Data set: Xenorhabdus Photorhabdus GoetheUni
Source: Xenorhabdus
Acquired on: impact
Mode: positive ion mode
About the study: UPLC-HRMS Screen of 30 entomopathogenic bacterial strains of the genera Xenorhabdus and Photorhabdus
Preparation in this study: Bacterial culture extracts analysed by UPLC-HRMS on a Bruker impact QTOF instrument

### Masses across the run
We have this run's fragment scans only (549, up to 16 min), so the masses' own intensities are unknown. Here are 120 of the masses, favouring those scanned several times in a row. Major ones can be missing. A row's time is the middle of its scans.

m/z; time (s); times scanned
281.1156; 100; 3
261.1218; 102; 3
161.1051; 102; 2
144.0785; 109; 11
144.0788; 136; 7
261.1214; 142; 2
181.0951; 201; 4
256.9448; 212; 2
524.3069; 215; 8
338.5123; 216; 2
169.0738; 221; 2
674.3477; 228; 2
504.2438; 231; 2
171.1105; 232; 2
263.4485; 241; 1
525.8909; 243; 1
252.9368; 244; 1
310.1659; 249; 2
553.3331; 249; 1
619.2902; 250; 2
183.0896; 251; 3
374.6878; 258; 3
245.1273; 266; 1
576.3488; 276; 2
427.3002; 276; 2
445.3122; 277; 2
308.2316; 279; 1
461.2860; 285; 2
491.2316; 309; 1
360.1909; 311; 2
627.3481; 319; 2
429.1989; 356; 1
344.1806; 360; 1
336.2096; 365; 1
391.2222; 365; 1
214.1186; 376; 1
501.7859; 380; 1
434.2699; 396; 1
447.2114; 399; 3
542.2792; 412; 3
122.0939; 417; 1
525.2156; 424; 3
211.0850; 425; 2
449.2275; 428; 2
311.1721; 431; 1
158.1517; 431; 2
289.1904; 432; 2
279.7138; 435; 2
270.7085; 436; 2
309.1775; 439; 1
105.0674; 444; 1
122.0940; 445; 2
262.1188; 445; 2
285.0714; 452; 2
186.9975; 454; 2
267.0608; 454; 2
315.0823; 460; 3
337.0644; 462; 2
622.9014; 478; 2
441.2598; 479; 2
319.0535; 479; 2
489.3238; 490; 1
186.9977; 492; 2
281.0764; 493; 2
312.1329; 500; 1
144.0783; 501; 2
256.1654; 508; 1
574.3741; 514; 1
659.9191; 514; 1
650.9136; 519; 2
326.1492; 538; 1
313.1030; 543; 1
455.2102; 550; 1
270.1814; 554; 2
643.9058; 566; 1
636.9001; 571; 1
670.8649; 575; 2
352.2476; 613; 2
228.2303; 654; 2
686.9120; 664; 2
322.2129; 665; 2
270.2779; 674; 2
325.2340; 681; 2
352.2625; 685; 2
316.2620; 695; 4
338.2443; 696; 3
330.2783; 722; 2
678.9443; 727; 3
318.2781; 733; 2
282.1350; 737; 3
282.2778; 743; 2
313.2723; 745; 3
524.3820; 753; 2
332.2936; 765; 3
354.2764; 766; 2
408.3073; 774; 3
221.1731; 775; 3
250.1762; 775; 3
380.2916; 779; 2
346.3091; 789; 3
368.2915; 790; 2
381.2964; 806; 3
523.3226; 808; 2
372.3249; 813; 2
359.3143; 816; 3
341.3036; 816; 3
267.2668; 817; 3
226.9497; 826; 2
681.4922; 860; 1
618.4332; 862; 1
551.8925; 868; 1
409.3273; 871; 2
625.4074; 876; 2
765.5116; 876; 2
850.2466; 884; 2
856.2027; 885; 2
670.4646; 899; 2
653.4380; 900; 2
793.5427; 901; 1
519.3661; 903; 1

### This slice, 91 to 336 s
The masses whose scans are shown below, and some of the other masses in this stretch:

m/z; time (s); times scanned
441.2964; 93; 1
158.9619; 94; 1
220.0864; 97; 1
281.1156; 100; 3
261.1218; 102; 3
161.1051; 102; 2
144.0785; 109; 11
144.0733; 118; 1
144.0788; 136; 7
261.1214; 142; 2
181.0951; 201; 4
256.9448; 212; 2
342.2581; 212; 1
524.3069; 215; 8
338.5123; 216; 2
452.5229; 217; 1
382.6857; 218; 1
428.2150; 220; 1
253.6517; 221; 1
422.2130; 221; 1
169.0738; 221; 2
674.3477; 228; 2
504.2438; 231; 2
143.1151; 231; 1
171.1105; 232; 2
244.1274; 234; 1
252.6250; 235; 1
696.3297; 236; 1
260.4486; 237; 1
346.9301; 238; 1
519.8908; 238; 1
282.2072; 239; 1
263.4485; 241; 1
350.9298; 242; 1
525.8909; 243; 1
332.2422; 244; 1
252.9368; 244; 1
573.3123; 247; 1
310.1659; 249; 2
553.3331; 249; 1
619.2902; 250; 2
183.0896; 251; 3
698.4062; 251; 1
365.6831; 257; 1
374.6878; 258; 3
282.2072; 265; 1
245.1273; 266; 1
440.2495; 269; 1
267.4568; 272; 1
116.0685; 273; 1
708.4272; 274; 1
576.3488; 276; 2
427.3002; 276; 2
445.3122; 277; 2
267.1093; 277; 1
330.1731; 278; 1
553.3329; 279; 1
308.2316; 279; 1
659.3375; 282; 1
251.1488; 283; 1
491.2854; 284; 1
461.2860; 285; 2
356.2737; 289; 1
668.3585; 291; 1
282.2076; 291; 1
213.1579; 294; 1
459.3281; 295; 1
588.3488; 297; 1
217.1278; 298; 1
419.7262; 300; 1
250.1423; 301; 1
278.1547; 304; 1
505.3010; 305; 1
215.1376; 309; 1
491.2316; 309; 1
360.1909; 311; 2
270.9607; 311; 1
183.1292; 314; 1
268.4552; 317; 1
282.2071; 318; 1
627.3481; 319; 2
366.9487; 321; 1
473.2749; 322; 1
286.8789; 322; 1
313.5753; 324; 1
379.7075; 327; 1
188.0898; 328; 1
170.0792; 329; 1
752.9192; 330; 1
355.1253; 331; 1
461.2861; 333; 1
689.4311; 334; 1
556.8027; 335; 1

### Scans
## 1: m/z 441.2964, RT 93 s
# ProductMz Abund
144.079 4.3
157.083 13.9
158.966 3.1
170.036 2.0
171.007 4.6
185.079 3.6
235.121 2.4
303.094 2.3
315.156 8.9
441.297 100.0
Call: [M+Na]+ of C26H42O4; a weak lead is Diisononyl phthalate, CC(C)CCCCCCOC(=O)c1ccccc1C(=O)OCCCCCCC(C)C or something close to it. Confidence 0.50.
Peak assignments:
- 315.156: C17H24NaO4+
- 441.297: C26H42NaO4+ precursor

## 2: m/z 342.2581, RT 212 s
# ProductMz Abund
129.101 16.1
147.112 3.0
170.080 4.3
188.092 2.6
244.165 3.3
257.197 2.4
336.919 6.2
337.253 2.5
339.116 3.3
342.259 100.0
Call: No formula scored well. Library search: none.

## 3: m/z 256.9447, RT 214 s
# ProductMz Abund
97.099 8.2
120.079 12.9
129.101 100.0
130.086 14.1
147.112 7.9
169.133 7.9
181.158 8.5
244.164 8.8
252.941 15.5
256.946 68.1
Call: No formula scored well. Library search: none.

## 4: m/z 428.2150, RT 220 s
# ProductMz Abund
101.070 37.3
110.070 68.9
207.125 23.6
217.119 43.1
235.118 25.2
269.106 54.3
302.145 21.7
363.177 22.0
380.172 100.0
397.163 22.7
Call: Small ions: 101.070 C4H9N2O+. No formula scored well. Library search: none.

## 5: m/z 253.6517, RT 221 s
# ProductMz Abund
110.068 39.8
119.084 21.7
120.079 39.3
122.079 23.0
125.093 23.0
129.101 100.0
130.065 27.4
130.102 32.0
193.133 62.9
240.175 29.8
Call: No formula scored well. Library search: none.

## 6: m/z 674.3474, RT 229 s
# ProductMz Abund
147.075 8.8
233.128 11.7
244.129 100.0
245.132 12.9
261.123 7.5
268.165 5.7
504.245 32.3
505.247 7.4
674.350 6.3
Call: [M+H]+ of C32H47N7O9; a weak lead is CC(N)C(=O)NC(C(=O)N1CCCC1C(=O)NC(Cc1ccc(O)cc1)C(=O)N1CCCC1C(=O)NC(CCC(N)=O)C(=O)O)C(C)C or something close to it. Confidence 0.51.
Peak assignments:
- 147.075: C5H11N2O3+
- 674.350: C32H48N7O9+ precursor

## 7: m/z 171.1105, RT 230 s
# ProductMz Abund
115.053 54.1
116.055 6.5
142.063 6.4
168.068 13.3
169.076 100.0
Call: Tentative composition C8H15N2O2+. Some main peaks are unassigned, so the spectrum may be mixed.

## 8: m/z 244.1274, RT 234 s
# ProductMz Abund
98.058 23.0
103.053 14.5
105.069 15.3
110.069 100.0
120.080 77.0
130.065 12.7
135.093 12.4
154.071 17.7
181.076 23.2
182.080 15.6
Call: Small ions: 120.080 C8H10N+. Commonly read as 120.080 (phenylalanine immonium), though other structures fit. Tentative formulas, best first: C10H18N3O4+, score 0.42. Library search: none.

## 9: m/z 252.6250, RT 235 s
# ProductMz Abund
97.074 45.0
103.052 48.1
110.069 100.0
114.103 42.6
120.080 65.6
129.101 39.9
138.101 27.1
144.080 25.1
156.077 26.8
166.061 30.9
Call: No formula scored well. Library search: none.

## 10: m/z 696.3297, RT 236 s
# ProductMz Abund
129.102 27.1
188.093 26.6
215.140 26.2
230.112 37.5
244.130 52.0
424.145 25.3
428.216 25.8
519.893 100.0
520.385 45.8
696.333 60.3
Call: Ion C32H47N7NaO9+, likely [M+Na]+ of C32H47N7O9; structure open. Another ion of the same compound would help confirm this. Confidence 0.86.
Peak assignments:
- 129.102: C6H13N2O+
- 696.333: C32H47N7NaO9+ precursor

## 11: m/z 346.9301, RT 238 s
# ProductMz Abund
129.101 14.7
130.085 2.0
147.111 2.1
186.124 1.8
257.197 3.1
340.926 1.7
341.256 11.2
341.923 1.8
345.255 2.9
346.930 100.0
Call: No formula scored well. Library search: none.

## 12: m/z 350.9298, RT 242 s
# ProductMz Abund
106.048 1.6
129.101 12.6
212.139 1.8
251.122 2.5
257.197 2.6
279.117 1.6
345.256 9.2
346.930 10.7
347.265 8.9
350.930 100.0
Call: Small ions: 106.048 C3H8NO3+. No formula scored well. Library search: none.

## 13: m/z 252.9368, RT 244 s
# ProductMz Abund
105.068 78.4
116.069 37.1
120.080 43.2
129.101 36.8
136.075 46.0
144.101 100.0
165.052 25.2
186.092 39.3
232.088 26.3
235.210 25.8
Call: No formula scored well. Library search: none.

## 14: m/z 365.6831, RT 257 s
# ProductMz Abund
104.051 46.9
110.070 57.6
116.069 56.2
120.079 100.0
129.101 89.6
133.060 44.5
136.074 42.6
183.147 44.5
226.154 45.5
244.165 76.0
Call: Small ions: 116.069 C5H10NO2+. No formula scored well. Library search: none.

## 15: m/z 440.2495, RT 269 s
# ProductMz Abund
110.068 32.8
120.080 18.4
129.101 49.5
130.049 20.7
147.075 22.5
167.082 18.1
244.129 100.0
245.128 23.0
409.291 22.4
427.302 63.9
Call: Tentative composition C20H34N5O6+. Confidence 0.67.
Peak assignments:
- 120.080: C8H10N+
- 129.101: C6H13N2O+
- 130.049: C5H8NO3+
- 147.075: C5H11N2O3+
Ranked candidates for C20H33N5O6 [M+H]+:
- 0.19 CC(C)C(NC(=O)C1CCCN1)C(=O)N1CCCC1C(=O)NC(CCC(N)=O)C(=O)O (in silico)
- 0.81 other

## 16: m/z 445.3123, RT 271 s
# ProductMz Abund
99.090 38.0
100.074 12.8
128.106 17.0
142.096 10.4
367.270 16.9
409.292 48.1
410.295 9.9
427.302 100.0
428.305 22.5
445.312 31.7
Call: Tentative composition C20H41N6O5+. Another ion of the same compound would help confirm this. Confidence 0.87.
Peak assignments:
- 99.090: C5H11N2+
- 100.074: C5H10NO+
- 128.106: C7H14NO+
- 142.096: C6H12N3O+
- 367.270: C19H35N4O3+
- 409.292: C20H37N6O3+
- 427.302: C20H39N6O4+
- 445.312: C20H41N6O5+ precursor

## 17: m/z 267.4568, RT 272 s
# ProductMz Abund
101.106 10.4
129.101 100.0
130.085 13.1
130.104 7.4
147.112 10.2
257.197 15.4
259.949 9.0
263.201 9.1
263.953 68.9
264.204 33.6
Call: No formula scored well. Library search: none.

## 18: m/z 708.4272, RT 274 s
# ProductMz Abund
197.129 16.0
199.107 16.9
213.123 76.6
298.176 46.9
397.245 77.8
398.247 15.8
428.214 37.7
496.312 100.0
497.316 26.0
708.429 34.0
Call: [M+H]+ of C34H57N7O9; probably CC(C)C(NC(=O)C(NC(=O)C1CCCN1C(=O)C(N)C(C)O)C(C)C)C(=O)NC(C(=O)N1CCCC1C(=O)N1CCCC1C(=O)O)C(C)C or a near isomer. Confidence 0.78.
Peak assignments:
- 199.107: C9H15N2O3+
- 708.429: C34H58N7O9+ precursor

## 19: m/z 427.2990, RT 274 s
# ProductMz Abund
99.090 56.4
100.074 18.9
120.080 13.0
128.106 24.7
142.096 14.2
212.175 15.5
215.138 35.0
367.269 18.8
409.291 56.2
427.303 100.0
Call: [M+H]+ of C20H38N6O4; probably leupeptin, CC(=O)NC(CC(C)C)C(=O)NC(CC(C)C)C(=O)NC(C=O)CCCNC(=N)N or a near isomer. Confidence 0.74. Likely class: Carboxylic acids and derivatives. A better scan would help confirm this.
Peak assignments:
- 99.090: C5H11N2+
- 100.074: C5H10NO+
- 120.080: C8H10N+
- 128.106: C7H14NO+
- 142.096: C6H12N3O+
- 212.175: C11H22N3O+
- 215.138: C10H19N2O3+
- 367.269: C19H35N4O3+
- 409.291: C20H37N6O3+
- 427.303: C20H39N6O4+ precursor
Ranked candidates for C20H38N6O4 [M+H]+:
- 0.21 leupeptin, CC(=O)NC(CC(C)C)C(=O)NC(CC(C)C)C(=O)NC(C=O)CCCNC(=N)N
- 0.03 Acetyl-leucyl-isoleucyl-argininal, CCC(C)C(NC(=O)C(CC(C)C)NC(C)=O)C(=O)NC(C=O)CCCNC(=N)N
- 0.76 other

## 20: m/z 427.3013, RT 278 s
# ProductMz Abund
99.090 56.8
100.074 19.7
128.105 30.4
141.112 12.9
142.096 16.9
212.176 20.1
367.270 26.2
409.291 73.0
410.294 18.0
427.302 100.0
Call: [M+H]+ of C20H38N6O4; probably leupeptin, CC(=O)NC(CC(C)C)C(=O)NC(CC(C)C)C(=O)NC(C=O)CCCNC(=N)N or a near isomer. Confidence 0.79.
Peak assignments:
- 99.090: C5H11N2+
- 100.074: C5H10NO+
- 128.105: C7H14NO+
- 141.112: C6H13N4+
- 142.096: C6H12N3O+
- 367.270: C19H35N4O3+
- 409.291: C20H37N6O3+
- 427.302: C20H39N6O4+ precursor
Ranked candidates for C20H38N6O4 [M+H]+:
- 0.24 leupeptin, CC(=O)NC(CC(C)C)C(=O)NC(CC(C)C)C(=O)NC(C=O)CCCNC(=N)N
- 0.03 Acetyl-leucyl-isoleucyl-argininal, CCC(C)C(NC(=O)C(CC(C)C)NC(C)=O)C(=O)NC(C=O)CCCNC(=N)N
- 0.73 other

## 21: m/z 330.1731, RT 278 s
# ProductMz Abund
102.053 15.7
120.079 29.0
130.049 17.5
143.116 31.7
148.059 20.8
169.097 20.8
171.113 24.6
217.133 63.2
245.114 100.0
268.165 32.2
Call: Small ions: 102.053 C4H8NO2+. No formula scored well. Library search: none.

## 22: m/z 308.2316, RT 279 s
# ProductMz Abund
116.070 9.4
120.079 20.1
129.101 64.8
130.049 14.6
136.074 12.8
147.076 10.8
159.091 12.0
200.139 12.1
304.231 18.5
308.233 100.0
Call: Small ions: 116.070 C5H10NO2+. Tentative formulas, best first: C17H30N3O2+, score 0.13. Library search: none.

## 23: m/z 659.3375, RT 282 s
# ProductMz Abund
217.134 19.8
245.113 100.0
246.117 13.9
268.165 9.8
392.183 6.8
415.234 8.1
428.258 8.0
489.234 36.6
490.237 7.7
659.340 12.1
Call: [M+H]+ of C32H46N6O9; probably CC(NC(=O)C(N)C(C)C)C(=O)N1CCCC1C(=O)NC(Cc1ccccc1)C(=O)N1CCCC1C(=O)NC(CCC(=O)O)C(=O)O or a near isomer. Confidence 0.79. Likely class: Carboxylic acids and derivatives.
Peak assignments:
- 217.134: C13H17N2O+
- 659.340: C32H47N6O9+ precursor

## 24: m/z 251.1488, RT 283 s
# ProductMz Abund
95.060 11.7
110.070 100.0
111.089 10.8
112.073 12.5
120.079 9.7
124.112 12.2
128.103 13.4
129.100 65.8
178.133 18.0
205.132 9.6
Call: Small ions: 124.112 C8H14N+, 95.060 C5H7N2+. Tentative formulas, best first: C12H19N4O2+, score 0.24. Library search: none.

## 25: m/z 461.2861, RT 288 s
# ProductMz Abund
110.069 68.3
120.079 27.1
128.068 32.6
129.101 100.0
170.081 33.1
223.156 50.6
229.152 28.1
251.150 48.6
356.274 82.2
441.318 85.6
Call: No formula scored well. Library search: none.

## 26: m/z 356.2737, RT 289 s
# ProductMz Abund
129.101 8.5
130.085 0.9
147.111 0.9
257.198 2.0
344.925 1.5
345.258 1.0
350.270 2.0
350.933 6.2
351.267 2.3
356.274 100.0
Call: No formula scored well. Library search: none.

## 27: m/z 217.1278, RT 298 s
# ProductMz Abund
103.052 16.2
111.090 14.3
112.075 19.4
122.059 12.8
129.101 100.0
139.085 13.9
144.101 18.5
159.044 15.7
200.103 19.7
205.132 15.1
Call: Tentative composition C8H17N4O3+. Confidence 0.70.
Peak assignments:
- 111.090: C6H11N2+
- 112.075: C6H10NO+
- 122.059: C7H8NO+
- 129.101: C6H13N2O+
- 139.085: C7H11N2O+
- 144.101: C7H14NO2+
- 200.103: C8H14N3O3+

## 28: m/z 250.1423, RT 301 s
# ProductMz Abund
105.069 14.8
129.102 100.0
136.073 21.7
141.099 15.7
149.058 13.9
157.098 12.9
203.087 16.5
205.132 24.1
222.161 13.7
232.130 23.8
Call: Tentative composition C14H20NO3+. Some main peaks are unassigned, so the spectrum may be mixed.

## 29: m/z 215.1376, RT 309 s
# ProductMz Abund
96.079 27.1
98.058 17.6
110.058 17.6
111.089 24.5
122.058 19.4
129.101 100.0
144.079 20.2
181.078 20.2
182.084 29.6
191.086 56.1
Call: No formula scored well. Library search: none.

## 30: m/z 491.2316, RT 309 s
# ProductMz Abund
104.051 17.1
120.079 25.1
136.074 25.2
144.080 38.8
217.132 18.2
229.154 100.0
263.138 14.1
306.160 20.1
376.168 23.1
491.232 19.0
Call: Ion C24H35N4O5S+, likely [M+H]+ of C24H34N4O5S; structure open. A better scan would help confirm this. Confidence 0.88.
Peak assignments:
- 104.051: C4H10NS+
- 120.079: C8H10N+
- 136.074: C8H10NO+
- 144.080: C10H10N+
- 491.232: C24H35N4O5S+ precursor
Ranked candidates for C24H34N4O5S [M+H]+:
- 0.18 CSCCC(N)C(=O)N1CCCC1C(=O)NC(Cc1ccccc1)C(=O)N1CCCC1C(=O)O (in silico)
- 0.82 other

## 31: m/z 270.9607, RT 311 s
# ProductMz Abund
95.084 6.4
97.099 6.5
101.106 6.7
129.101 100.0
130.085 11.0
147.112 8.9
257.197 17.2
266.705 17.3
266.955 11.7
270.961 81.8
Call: No formula scored well. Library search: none.

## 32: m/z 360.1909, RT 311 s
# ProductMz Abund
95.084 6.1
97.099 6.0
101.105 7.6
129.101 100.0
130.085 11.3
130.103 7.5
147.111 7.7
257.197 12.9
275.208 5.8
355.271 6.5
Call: Tentative composition C19H26N3O4+. A better scan would help confirm this. Confidence 0.73.
Peak assignments:
- 95.084: C7H11+
- 97.099: C7H13+
- 101.105: C5H13N2+
- 129.101: C6H13N2O+
- 130.085: C6H12NO2+
- 147.111: C6H15N2O2+
- 257.197: C17H25N2+
Ranked candidates for C19H25N3O4 [M+H]+:
- 0.25 Pro-Pro-Phe, O=C(O)C(Cc1ccccc1)NC(=O)C1CCCN1C(=O)C1CCCN1
- 0.06 Pro-Phe-Pro, O=C(NC(Cc1ccccc1)C(=O)N1CCCC1C(=O)O)C1CCCN1
- 0.04 Phe-Pro-Pro, NC(Cc1ccccc1)C(=O)N1CCCC1C(=O)N1CCCC1C(=O)O
- 0.65 other

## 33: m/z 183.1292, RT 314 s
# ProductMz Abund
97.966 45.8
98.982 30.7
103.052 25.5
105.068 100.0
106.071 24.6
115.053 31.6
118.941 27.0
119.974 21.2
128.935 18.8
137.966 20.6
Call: No formula scored well. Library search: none.

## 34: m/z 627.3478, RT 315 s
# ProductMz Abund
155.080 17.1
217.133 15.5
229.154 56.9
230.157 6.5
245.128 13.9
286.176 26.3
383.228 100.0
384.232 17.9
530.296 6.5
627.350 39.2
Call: [M+H]+ of C32H46N6O7; probably Isoleucine, L-prolyl-phenylalanyl-prolylglycyl-prolyl-, CCC(C)C(NC(=O)C1CCCN1C(=O)CNC(=O)C1CCCN1C(=O)C(Cc1ccccc1)NC(=O)C1CCCN1)C(=O)O or a near isomer. Confidence 0.71.
Peak assignments:
- 155.080: C7H11N2O2+
- 217.133: C13H17N2O+
- 530.296: C27H40N5O6+
- 627.350: C32H47N6O7+ precursor

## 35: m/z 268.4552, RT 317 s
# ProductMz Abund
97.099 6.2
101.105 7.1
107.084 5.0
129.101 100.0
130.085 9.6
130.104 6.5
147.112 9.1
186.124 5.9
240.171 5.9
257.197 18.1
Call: No formula scored well. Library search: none.

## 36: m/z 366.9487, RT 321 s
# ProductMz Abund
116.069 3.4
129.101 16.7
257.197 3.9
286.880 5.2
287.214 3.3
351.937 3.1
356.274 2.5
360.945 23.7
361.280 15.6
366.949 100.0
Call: Small ions: 116.069 C5H10NO2+. No formula scored well. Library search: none.

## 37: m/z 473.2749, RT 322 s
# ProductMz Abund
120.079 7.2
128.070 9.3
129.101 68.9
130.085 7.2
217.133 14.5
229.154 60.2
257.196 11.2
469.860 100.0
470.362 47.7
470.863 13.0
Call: Composition C25H37N4O5+; not identified further. A better scan would help confirm this. Some main peaks are unassigned, so the spectrum may be mixed.

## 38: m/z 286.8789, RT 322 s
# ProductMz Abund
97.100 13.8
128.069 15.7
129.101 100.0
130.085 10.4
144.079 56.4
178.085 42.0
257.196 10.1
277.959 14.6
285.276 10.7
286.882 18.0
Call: No formula scored well. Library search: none.

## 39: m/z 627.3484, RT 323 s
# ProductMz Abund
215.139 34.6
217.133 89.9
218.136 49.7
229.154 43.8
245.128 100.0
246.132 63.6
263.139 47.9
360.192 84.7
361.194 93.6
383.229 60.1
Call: [M+H]+ of C32H46N6O7; a weak lead is Isoleucine, L-prolyl-phenylalanyl-prolylglycyl-prolyl-, CCC(C)C(NC(=O)C1CCCN1C(=O)CNC(=O)C1CCCN1C(=O)C(Cc1ccccc1)NC(=O)C1CCCN1)C(=O)O or something close to it. Confidence 0.50. Likely class: Polypeptides.
Peak assignments:
- 217.133: C13H17N2O+
Ranked candidates for C32H46N6O7 [M+H]+:
- 0.26 Isoleucine, L-prolyl-phenylalanyl-prolylglycyl-prolyl-, CCC(C)C(NC(=O)C1CCCN1C(=O)CNC(=O)C1CCCN1C(=O)C(Cc1ccccc1)NC(=O)C1CCCN1)C(=O)O
- 0.74 other

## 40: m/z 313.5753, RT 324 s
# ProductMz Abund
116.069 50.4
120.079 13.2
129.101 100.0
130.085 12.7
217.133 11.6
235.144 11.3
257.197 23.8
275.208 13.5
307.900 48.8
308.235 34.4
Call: No formula scored well. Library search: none.

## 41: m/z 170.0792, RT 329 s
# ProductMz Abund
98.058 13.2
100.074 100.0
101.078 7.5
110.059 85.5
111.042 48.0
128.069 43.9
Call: Ion C8H12NO3+, likely [M+H]+ of C8H11NO3; structure open. Confidence 0.89.
Peak assignments:
- 98.058: C5H8NO+
- 100.074: C5H10NO+
- 110.059: C6H8NO+
- 111.042: C6H7O2+
- 128.069: C6H10NO2+

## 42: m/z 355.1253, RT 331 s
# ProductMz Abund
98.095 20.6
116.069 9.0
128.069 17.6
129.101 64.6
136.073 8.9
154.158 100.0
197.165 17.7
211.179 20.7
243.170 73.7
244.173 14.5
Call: Small ions: 154.158 C10H20N+, 116.069 C5H10NO2+, 98.095 C6H12N+. No formula scored well. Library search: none.

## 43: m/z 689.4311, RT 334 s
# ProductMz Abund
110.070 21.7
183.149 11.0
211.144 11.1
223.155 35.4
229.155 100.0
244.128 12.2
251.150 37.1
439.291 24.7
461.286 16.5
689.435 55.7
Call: Ion C34H57N8O7+, likely [M+H]+ of C34H56N8O7; structure open. Confidence 0.95.
Peak assignments:
- 110.070: C5H8N3+
- 183.149: C10H19N2O+
- 689.435: C34H57N8O7+ precursor
Ranked candidates for C34H56N8O7 [M+H]+:
- 0.28 CC(C)CC(NC(=O)C1CCCN1C(=O)C(CC(C)C)NC(=O)C1CCCN1C(=O)C(CC(C)C)NC(=O)C(N)Cc1cnc[nH]1)C(=O)O
- 0.72 other

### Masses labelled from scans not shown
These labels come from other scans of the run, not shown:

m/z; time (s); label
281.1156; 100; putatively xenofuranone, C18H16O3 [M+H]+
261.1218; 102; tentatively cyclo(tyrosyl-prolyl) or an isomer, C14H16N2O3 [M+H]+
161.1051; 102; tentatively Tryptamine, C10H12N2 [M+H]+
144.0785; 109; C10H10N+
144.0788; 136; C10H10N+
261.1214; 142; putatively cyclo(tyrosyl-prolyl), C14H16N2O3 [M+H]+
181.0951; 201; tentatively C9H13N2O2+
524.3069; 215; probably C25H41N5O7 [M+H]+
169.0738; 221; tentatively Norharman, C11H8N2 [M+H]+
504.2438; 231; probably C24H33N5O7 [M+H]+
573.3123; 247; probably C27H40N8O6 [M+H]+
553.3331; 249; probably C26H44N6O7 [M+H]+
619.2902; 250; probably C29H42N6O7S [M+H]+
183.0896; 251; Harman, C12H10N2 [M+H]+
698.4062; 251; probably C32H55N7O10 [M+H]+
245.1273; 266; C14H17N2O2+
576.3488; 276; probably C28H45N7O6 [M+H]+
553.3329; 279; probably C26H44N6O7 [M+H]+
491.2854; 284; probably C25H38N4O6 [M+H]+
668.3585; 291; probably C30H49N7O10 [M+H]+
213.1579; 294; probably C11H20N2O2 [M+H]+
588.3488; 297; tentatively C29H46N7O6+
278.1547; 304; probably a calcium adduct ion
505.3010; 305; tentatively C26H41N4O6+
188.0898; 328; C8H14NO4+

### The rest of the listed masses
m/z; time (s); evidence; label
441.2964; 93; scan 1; tentatively Diisononyl phthalate or an isomer, C26H42O4 [M+Na]+, usually a lab contaminant
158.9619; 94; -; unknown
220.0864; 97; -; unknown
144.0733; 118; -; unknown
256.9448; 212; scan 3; unknown
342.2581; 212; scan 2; unknown
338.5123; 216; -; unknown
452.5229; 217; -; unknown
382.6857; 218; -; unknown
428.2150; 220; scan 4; unknown
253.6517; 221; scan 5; unknown
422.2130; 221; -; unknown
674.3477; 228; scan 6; tentatively CC(N)C(=O)NC(C(=O)N1CCCC1C(=O)NC(Cc1ccc(O)cc1)C(=O)N1CCCC1C(=O)NC(CCC(N)=O)C(=O)O)C(C)C or an isomer, C32H47N7O9 [M+H]+
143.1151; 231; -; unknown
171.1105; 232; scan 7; tentatively C8H15N2O2+ (the spectrum may be mixed)
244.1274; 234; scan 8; unknown
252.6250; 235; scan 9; unknown
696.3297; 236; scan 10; probably C32H47N7O9 [M+Na]+
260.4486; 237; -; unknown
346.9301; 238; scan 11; unknown
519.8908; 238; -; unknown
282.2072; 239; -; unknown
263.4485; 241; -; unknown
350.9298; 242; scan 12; unknown
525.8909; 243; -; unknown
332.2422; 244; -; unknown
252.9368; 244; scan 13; unknown
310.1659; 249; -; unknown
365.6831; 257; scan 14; unknown
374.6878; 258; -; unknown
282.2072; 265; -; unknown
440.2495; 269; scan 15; tentatively C20H34N5O6+
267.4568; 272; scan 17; unknown
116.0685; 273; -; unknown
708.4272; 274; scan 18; likely CC(C)C(NC(=O)C(NC(=O)C1CCCN1C(=O)C(N)C(C)O)C(C)C)C(=O)NC(C(=O)N1CCCC1C(=O)N1CCCC1C(=O)O)C(C)C or an isomer, C34H57N7O9 [M+H]+
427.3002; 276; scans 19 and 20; likely leupeptin or an isomer, C20H38N6O4 [M+H]+
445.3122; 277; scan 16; tentatively C20H41N6O5+
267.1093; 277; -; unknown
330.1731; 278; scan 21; unknown
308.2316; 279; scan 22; unknown
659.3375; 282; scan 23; likely CC(NC(=O)C(N)C(C)C)C(=O)N1CCCC1C(=O)NC(Cc1ccccc1)C(=O)N1CCCC1C(=O)NC(CCC(=O)O)C(=O)O or an isomer, C32H46N6O9 [M+H]+
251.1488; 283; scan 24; unknown
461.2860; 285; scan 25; unknown
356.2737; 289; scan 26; unknown
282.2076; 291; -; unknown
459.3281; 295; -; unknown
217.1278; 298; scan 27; tentatively C8H17N4O3+
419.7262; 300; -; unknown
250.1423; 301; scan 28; tentatively C14H20NO3+ (the spectrum may be mixed)
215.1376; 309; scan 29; unknown
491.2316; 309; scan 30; probably C24H34N4O5S [M+H]+
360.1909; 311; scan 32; tentatively C19H26N3O4+
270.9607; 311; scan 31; unknown
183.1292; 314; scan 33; unknown
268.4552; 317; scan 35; unknown
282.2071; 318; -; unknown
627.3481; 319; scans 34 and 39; likely Isoleucine, L-prolyl-phenylalanyl-prolylglycyl-prolyl- or an isomer, C32H46N6O7 [M+H]+
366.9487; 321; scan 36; unknown
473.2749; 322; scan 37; probably C25H37N4O5+ (the spectrum may be mixed)
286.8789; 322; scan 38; unknown
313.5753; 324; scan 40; unknown
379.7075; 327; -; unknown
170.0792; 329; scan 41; probably C8H11NO3 [M+H]+
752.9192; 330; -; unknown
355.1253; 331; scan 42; unknown
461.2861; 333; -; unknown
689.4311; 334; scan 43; probably C34H56N8O7 [M+H]+
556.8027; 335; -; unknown